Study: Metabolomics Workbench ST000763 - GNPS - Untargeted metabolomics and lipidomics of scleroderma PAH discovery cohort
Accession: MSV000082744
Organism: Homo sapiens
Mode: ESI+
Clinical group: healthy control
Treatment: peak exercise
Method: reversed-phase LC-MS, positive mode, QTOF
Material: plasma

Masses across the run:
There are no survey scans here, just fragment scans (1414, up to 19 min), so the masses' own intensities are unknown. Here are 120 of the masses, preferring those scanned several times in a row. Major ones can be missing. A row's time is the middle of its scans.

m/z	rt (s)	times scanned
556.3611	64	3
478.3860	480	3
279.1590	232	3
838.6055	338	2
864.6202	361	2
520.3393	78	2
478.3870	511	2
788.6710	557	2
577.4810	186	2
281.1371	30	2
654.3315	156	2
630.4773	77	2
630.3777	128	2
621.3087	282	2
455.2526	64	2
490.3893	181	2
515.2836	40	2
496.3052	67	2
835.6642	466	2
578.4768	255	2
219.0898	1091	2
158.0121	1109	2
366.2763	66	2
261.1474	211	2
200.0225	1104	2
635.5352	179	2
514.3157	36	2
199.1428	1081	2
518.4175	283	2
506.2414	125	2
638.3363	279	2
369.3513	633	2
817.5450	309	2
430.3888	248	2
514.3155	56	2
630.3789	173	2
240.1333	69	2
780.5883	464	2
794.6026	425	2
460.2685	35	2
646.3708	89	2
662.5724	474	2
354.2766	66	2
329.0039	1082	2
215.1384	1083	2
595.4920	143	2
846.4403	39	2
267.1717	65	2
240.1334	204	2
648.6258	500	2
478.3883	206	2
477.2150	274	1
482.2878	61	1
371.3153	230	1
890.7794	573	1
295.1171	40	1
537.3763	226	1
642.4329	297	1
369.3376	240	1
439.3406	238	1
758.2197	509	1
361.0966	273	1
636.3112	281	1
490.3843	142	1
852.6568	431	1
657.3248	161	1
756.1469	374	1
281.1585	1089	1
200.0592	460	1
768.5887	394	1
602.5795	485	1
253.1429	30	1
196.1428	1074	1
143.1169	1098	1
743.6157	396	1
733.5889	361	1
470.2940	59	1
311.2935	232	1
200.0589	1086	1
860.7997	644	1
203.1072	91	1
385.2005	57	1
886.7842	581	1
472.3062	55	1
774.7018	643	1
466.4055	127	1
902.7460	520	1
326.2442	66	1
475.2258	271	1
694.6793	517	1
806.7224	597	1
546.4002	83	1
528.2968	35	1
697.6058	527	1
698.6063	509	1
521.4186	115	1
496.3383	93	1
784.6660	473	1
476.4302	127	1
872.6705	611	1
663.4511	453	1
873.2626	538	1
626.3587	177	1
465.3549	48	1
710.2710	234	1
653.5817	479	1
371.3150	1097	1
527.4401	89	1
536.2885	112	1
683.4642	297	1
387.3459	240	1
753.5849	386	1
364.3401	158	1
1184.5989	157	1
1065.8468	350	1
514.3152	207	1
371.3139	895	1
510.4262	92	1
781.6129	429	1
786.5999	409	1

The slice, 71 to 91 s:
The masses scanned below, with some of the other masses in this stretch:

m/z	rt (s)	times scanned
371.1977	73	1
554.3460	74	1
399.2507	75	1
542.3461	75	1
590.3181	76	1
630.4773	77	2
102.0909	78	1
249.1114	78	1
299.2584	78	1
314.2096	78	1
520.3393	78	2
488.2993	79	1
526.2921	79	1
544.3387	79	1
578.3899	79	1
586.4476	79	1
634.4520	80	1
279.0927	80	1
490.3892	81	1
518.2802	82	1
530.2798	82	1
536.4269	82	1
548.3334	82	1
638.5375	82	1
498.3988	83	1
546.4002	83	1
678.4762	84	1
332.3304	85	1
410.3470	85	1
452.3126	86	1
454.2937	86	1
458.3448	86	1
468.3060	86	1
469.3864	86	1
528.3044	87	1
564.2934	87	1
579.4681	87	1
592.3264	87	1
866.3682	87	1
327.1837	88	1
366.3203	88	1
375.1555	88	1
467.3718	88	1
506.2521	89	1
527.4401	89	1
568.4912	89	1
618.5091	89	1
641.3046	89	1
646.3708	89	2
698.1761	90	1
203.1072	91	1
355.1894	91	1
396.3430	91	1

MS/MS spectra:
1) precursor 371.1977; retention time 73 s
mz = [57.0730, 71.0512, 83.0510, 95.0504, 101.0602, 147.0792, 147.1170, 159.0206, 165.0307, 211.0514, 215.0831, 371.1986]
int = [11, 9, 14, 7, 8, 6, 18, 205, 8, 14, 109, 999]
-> Reads as metal adduct ion.

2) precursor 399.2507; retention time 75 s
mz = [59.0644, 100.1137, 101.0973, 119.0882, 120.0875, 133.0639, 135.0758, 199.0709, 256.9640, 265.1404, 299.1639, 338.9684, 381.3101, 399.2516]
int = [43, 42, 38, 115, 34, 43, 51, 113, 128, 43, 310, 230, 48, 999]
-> Tentatively Tri(butoxyethyl)phosphate, CCCCOCCOP(=O)(OCCOCCCC)OCCOCCCC (C18H39O7P, [M+H]+).

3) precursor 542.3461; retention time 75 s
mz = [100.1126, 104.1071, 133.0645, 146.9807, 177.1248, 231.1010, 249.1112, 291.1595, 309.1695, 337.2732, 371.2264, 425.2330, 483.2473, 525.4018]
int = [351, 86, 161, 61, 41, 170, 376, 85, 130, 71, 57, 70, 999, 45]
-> Fragments with one fitting formula: 104.1071 C5H14NO+, 100.1126 C6H14N+. No confident formula. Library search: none.

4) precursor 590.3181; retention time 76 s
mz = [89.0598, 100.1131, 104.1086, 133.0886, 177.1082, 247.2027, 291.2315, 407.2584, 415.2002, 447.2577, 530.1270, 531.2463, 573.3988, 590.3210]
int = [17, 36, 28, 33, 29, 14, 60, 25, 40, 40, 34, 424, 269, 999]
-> Mass differences fit C3H9N to 531.2463. Likely the lipid LPC 22:6 (C30H50NO7P, [M+Na]+).

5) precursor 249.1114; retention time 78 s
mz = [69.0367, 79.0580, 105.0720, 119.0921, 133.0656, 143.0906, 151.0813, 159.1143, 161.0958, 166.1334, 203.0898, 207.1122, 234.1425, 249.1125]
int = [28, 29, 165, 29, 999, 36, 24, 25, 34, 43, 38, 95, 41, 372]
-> Best ion formula, uncertain: C14H17O4+. A better scan would help confirm this.

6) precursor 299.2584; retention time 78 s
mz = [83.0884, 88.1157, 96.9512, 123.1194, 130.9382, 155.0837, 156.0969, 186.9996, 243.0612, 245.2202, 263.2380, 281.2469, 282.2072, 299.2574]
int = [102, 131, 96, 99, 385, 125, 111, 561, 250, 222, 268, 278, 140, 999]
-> Mass differences fit 2 H2O to 263.2380. Best ion formula, uncertain: C18H35O3+.

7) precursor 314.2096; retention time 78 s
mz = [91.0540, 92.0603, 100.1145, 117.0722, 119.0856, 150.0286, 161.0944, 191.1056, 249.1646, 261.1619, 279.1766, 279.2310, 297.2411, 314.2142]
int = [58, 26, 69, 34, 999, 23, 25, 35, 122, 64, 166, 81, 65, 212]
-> Fragments with one fitting formula: 119.0856 C9H11+, 91.0540 C7H7+. Formula candidates: C20H28NO2+ 0.54. Top candidate: [M+H]+ of C20H27NO2. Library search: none.

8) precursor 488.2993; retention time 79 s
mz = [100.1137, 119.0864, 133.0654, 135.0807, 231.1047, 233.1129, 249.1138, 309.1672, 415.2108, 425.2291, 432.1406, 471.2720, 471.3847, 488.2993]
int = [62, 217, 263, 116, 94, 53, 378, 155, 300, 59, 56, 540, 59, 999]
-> Mass differences fit NH3 to 471.2720. Best ion formula, uncertain: C28H42NO6+.

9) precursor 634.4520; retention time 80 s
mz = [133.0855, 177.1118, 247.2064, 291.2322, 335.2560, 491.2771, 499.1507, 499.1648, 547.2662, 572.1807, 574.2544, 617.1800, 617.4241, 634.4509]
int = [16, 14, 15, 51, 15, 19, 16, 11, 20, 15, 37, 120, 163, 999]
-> Mass differences fit NH3 to 617.4241. Assigned product ions: 617.4241 C33H61O10+, 291.2322 C19H31O2+, 133.0855 C6H13O3+. Likely Nonoxynol-9, CCCCCCCCCc1ccc(OCCOCCOCCOCCOCCOCCOCCOCCOCCO)cc1 (C33H60O10, [M+NH4]+). Likely class: Phenol ethers.
Candidates for C33H60O10 [M+NH4]+, with the chance of each: Nonoxynol-9, CCCCCCCCCc1ccc(OCCOCCOCCOCCOCCOCCOCCOCCOCCO)cc1: 0.71; CCC(C)CCC(CC)c1ccc(OCCOCCOCCOCCOCCOCCOCCOCCOCCO)cc1: 0.06; CCC(C)CC(C)(CC)c1ccc(OCCOCCOCCOCCOCCOCCOCCOCCOCCO)cc1: 0.05; CCCCCCC(C)(C)c1ccc(OCCOCCOCCOCCOCCOCCOCCOCCOCCO)cc1: 0.04; other: 0.14

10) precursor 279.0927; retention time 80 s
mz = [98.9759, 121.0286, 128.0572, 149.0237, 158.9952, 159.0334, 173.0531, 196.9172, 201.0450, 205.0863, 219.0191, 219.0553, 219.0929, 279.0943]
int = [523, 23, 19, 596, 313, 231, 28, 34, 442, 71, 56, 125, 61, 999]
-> Composition C18H16OP+; not identified further. Much of the strong signal is not assigned to this ion.

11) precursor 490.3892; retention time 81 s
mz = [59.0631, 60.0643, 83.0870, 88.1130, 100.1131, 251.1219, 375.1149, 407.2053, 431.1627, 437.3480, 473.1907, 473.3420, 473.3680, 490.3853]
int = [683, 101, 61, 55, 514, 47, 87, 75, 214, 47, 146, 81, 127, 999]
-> Assigned ions: 100.1131 C6H14N+, 88.1130 C5H14N+. Best ion formula, uncertain: C30H52NO4+.

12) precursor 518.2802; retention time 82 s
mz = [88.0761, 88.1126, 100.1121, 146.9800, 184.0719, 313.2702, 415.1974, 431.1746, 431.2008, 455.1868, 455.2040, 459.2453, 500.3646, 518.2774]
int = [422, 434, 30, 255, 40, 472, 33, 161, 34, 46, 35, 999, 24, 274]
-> Best ion formula, uncertain: C22H40N5O9+. The call may need more than this one scan.

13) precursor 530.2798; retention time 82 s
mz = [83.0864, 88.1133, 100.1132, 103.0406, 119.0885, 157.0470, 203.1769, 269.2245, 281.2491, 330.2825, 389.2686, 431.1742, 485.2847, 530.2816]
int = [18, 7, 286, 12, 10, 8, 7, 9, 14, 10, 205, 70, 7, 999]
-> Fragments with one fitting formula: 100.1132 C6H14N+, 83.0864 C6H11+. No confident formula. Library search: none.

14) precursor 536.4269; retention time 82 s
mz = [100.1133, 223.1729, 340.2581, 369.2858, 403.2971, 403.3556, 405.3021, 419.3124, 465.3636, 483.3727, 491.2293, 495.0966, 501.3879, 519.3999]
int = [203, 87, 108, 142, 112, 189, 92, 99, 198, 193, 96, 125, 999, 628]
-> Mass differences fit NH3 to 519.3999. Best ion formula, uncertain: C32H58NO5+. A better scan would help confirm this.

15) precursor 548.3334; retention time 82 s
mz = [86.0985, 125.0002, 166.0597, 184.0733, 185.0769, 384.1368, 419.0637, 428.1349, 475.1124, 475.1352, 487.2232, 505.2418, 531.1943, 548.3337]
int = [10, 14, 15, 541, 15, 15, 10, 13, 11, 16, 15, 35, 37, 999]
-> Best ion formula, uncertain: C27H51NO8P+.

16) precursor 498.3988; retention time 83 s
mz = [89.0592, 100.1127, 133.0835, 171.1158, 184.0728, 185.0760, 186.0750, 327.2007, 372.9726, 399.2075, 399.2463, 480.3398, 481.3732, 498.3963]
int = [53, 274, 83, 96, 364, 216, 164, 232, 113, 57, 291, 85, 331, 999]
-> Mass differences fit NH3 to 481.3732. Fragments with one fitting formula: 100.1127 C6H14N+, 89.0592 C4H9O2+. No confident formula. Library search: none.

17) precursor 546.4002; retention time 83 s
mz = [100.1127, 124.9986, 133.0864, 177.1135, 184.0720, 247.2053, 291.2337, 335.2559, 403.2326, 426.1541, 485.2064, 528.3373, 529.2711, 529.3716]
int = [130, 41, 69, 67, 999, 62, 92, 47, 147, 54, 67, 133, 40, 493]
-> Fragments with one fitting formula: 133.0864 C6H13O3+, 100.1127 C6H14N+. No confident formula. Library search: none.

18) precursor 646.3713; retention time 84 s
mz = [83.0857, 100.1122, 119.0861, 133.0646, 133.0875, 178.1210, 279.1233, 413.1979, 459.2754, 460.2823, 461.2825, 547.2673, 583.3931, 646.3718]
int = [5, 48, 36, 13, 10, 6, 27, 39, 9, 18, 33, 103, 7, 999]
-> Fragments with one fitting formula: 119.0861 C9H11+, 100.1122 C6H14N+, 83.0857 C6H11+. No confident formula. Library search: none.

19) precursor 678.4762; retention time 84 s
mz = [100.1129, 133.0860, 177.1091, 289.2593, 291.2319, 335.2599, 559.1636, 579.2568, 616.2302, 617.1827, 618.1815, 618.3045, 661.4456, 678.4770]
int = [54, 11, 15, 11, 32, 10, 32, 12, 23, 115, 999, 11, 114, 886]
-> Best ion formula, uncertain: C35H68NO11+.

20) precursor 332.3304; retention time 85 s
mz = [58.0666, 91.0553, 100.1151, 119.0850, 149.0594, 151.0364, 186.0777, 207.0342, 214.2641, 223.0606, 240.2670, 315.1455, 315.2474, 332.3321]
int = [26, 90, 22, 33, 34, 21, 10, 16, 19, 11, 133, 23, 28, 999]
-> Likely Benzyl-dimethyl-tetradecylammonium, CCCCCCCCCCCCCC[N+](C)(C)Cc1ccccc1 or a close isomer (C23H42N, [M]+). Likely class: Benzene and substituted derivatives.

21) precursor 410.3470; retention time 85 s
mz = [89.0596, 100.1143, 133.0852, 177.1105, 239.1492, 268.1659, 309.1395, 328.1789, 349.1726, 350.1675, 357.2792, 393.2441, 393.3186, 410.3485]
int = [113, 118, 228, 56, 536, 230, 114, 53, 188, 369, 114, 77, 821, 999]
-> Likely formula C21H44O6 ([M+NH4]+, ion C21H48NO6+). Likely class: Organooxygen compounds. A better scan would help confirm this.
Candidates for C21H44O6 [M+NH4]+, with the chance of each: 2-[2-[2-[2-(2-undecoxyethoxy)ethoxy]ethoxy]ethoxy]ethanol, CCCCCCCCCCCOCCOCCOCCOCCOCCO: 0.42; CCCCCCCC(C)CCOCCOCCOCCOCCOCCO: 0.03; CC(C)CCCCCCCCOCCOCCOCCOCCOCCO: 0.03; other: 0.52

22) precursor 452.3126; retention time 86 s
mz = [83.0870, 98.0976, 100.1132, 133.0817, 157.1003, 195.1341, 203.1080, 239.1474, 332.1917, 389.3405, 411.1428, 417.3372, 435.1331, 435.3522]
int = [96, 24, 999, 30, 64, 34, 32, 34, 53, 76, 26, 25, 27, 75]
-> Best ion formula, uncertain: C22H47NO6P+.

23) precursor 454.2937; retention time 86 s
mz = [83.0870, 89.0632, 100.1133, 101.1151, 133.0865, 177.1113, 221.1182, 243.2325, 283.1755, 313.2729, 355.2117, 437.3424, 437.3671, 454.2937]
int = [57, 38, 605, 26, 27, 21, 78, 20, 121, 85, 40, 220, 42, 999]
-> Best ion formula, uncertain: C21H45NO7P+. A better scan would help confirm this.

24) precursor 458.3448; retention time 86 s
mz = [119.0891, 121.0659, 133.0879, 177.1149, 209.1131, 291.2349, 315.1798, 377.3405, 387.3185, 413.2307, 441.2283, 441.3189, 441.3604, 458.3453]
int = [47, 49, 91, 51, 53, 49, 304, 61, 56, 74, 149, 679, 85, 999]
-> Mass differences fit NH3 to 441.3189. Likely formula C25H44O6 ([M+NH4]+, ion C25H48NO6+). Likely class: Benzene and substituted derivatives. A better scan would help confirm this.
Candidates for C25H44O6 [M+NH4]+, with the chance of each: CCCCCCC(C)(C)c1ccc(OCCOCCOCCOCCOCCO)cc1: 0.40; CCCCCCCCCc1ccc(OCCOCCOCCOCCOCCO)cc1: 0.05; CCC(C)CCC(CC)c1ccc(OCCOCCOCCOCCOCCO)cc1: 0.03; CCCCCC(C)(CC)c1ccc(OCCOCCOCCOCCOCCO)cc1: 0.03; other: 0.49

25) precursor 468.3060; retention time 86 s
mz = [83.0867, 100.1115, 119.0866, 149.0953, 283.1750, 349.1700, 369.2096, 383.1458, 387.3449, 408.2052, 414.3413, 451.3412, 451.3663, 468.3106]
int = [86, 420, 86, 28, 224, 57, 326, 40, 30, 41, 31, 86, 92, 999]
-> Best ion formula, uncertain: C22H47NO7P+. The call may need more than this one scan.

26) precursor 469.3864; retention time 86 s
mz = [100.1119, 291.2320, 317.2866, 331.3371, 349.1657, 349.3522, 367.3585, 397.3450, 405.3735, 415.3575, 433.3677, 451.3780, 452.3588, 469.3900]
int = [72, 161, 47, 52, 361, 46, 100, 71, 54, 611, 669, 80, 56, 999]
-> Mass differences fit H2O to 451.3780, 2 H2O to 433.3677, 3 H2O to 415.3575. Likely formula C28H52O5 ([M+H]+, ion C28H53O5+).

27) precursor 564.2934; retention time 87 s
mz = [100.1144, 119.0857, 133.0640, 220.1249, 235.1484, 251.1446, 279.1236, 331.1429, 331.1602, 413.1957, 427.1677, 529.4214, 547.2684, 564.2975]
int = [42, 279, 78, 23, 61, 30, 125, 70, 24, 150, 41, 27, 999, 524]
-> Mass differences fit NH3 to 547.2684. Fragment formulas: 547.2684 C33H39O7+, 119.0857 C9H11+. Best ion formula, uncertain: C33H42NO7+.

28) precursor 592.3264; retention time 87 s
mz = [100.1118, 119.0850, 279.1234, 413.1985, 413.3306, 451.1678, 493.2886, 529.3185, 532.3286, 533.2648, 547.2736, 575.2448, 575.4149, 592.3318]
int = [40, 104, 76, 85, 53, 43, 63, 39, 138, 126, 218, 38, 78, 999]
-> Fragments with one fitting formula: 119.0850 C9H11+, 100.1118 C6H14N+. No confident formula. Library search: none.

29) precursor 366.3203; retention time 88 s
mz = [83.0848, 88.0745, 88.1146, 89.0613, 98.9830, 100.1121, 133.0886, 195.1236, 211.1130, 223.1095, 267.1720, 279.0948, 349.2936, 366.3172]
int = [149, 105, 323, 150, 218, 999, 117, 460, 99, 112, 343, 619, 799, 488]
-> Mass differences fit NH3 to 349.2936. Fragments with one fitting formula: 100.1121 C6H14N+, 83.0848 C6H11+. No confident formula. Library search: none.

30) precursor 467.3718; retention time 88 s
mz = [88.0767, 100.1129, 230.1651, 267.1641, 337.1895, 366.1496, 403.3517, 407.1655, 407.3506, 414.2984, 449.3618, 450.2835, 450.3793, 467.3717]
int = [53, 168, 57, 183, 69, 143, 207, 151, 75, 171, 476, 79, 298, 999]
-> Mass differences fit H2O to 449.3618, C2H4O2 to 407.3506. Best ion formula, uncertain: C28H51O5+. A better scan would help confirm this.

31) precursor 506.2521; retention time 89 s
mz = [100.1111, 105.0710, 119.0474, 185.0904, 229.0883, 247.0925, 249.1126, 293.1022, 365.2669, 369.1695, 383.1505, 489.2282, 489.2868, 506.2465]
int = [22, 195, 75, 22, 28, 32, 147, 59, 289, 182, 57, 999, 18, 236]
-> Mass differences fit NH3 to 489.2282. Assigned product ions: 489.2282 C30H33O6+, 369.1695 C22H25O5+, 249.1126 C14H17O4+, 105.0710 C8H9+. Best ion formula, uncertain: C30H36NO6+.

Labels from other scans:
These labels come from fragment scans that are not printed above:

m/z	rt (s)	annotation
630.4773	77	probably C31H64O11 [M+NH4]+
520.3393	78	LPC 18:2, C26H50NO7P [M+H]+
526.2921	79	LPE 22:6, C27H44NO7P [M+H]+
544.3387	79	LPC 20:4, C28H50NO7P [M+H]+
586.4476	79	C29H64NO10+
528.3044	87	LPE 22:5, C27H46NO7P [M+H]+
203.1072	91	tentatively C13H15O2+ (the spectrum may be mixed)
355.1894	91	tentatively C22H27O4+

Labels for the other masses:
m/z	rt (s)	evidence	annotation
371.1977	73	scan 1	probably a metal adduct ion
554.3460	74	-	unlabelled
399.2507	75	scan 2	tentatively Tri(butoxyethyl)phosphate, C18H39O7P [M+H]+, usually a lab contaminant
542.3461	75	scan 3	unlabelled
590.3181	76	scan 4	likely LPC 22:6, C30H50NO7P [M+Na]+
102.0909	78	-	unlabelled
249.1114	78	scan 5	tentatively C14H17O4+
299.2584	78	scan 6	tentatively C18H35O3+
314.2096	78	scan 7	unlabelled
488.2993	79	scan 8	tentatively C28H42NO6+
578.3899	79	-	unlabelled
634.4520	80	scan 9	likely Nonoxynol-9, C33H60O10 [M+NH4]+, usually a lab contaminant
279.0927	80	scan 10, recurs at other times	probably C18H16OP+ (the spectrum may be mixed) (perhaps background, or a peak's tail)
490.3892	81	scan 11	tentatively C30H52NO4+
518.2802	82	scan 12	tentatively C22H40N5O9+
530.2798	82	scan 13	unlabelled
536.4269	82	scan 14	tentatively C32H58NO5+
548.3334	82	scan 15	tentatively C27H51NO8P+
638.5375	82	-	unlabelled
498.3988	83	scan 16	unlabelled
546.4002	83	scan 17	unlabelled
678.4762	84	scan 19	tentatively C35H68NO11+
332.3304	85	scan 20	likely Benzyl-dimethyl-tetradecylammonium or an isomer, C23H42N [M]+, usually a lab contaminant
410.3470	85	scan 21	probably C21H44O6 [M+NH4]+
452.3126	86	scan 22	tentatively C22H47NO6P+
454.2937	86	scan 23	tentatively C21H45NO7P+
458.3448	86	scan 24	probably C25H44O6 [M+NH4]+
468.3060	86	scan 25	tentatively C22H47NO7P+
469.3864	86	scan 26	probably C28H52O5 [M+H]+
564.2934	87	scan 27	tentatively C33H42NO7+
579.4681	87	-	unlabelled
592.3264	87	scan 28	unlabelled
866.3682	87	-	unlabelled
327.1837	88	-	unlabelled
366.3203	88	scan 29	unlabelled
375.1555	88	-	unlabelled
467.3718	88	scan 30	tentatively C28H51O5+
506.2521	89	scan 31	tentatively C30H36NO6+
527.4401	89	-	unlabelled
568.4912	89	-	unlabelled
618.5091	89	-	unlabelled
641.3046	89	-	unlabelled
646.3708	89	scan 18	unlabelled
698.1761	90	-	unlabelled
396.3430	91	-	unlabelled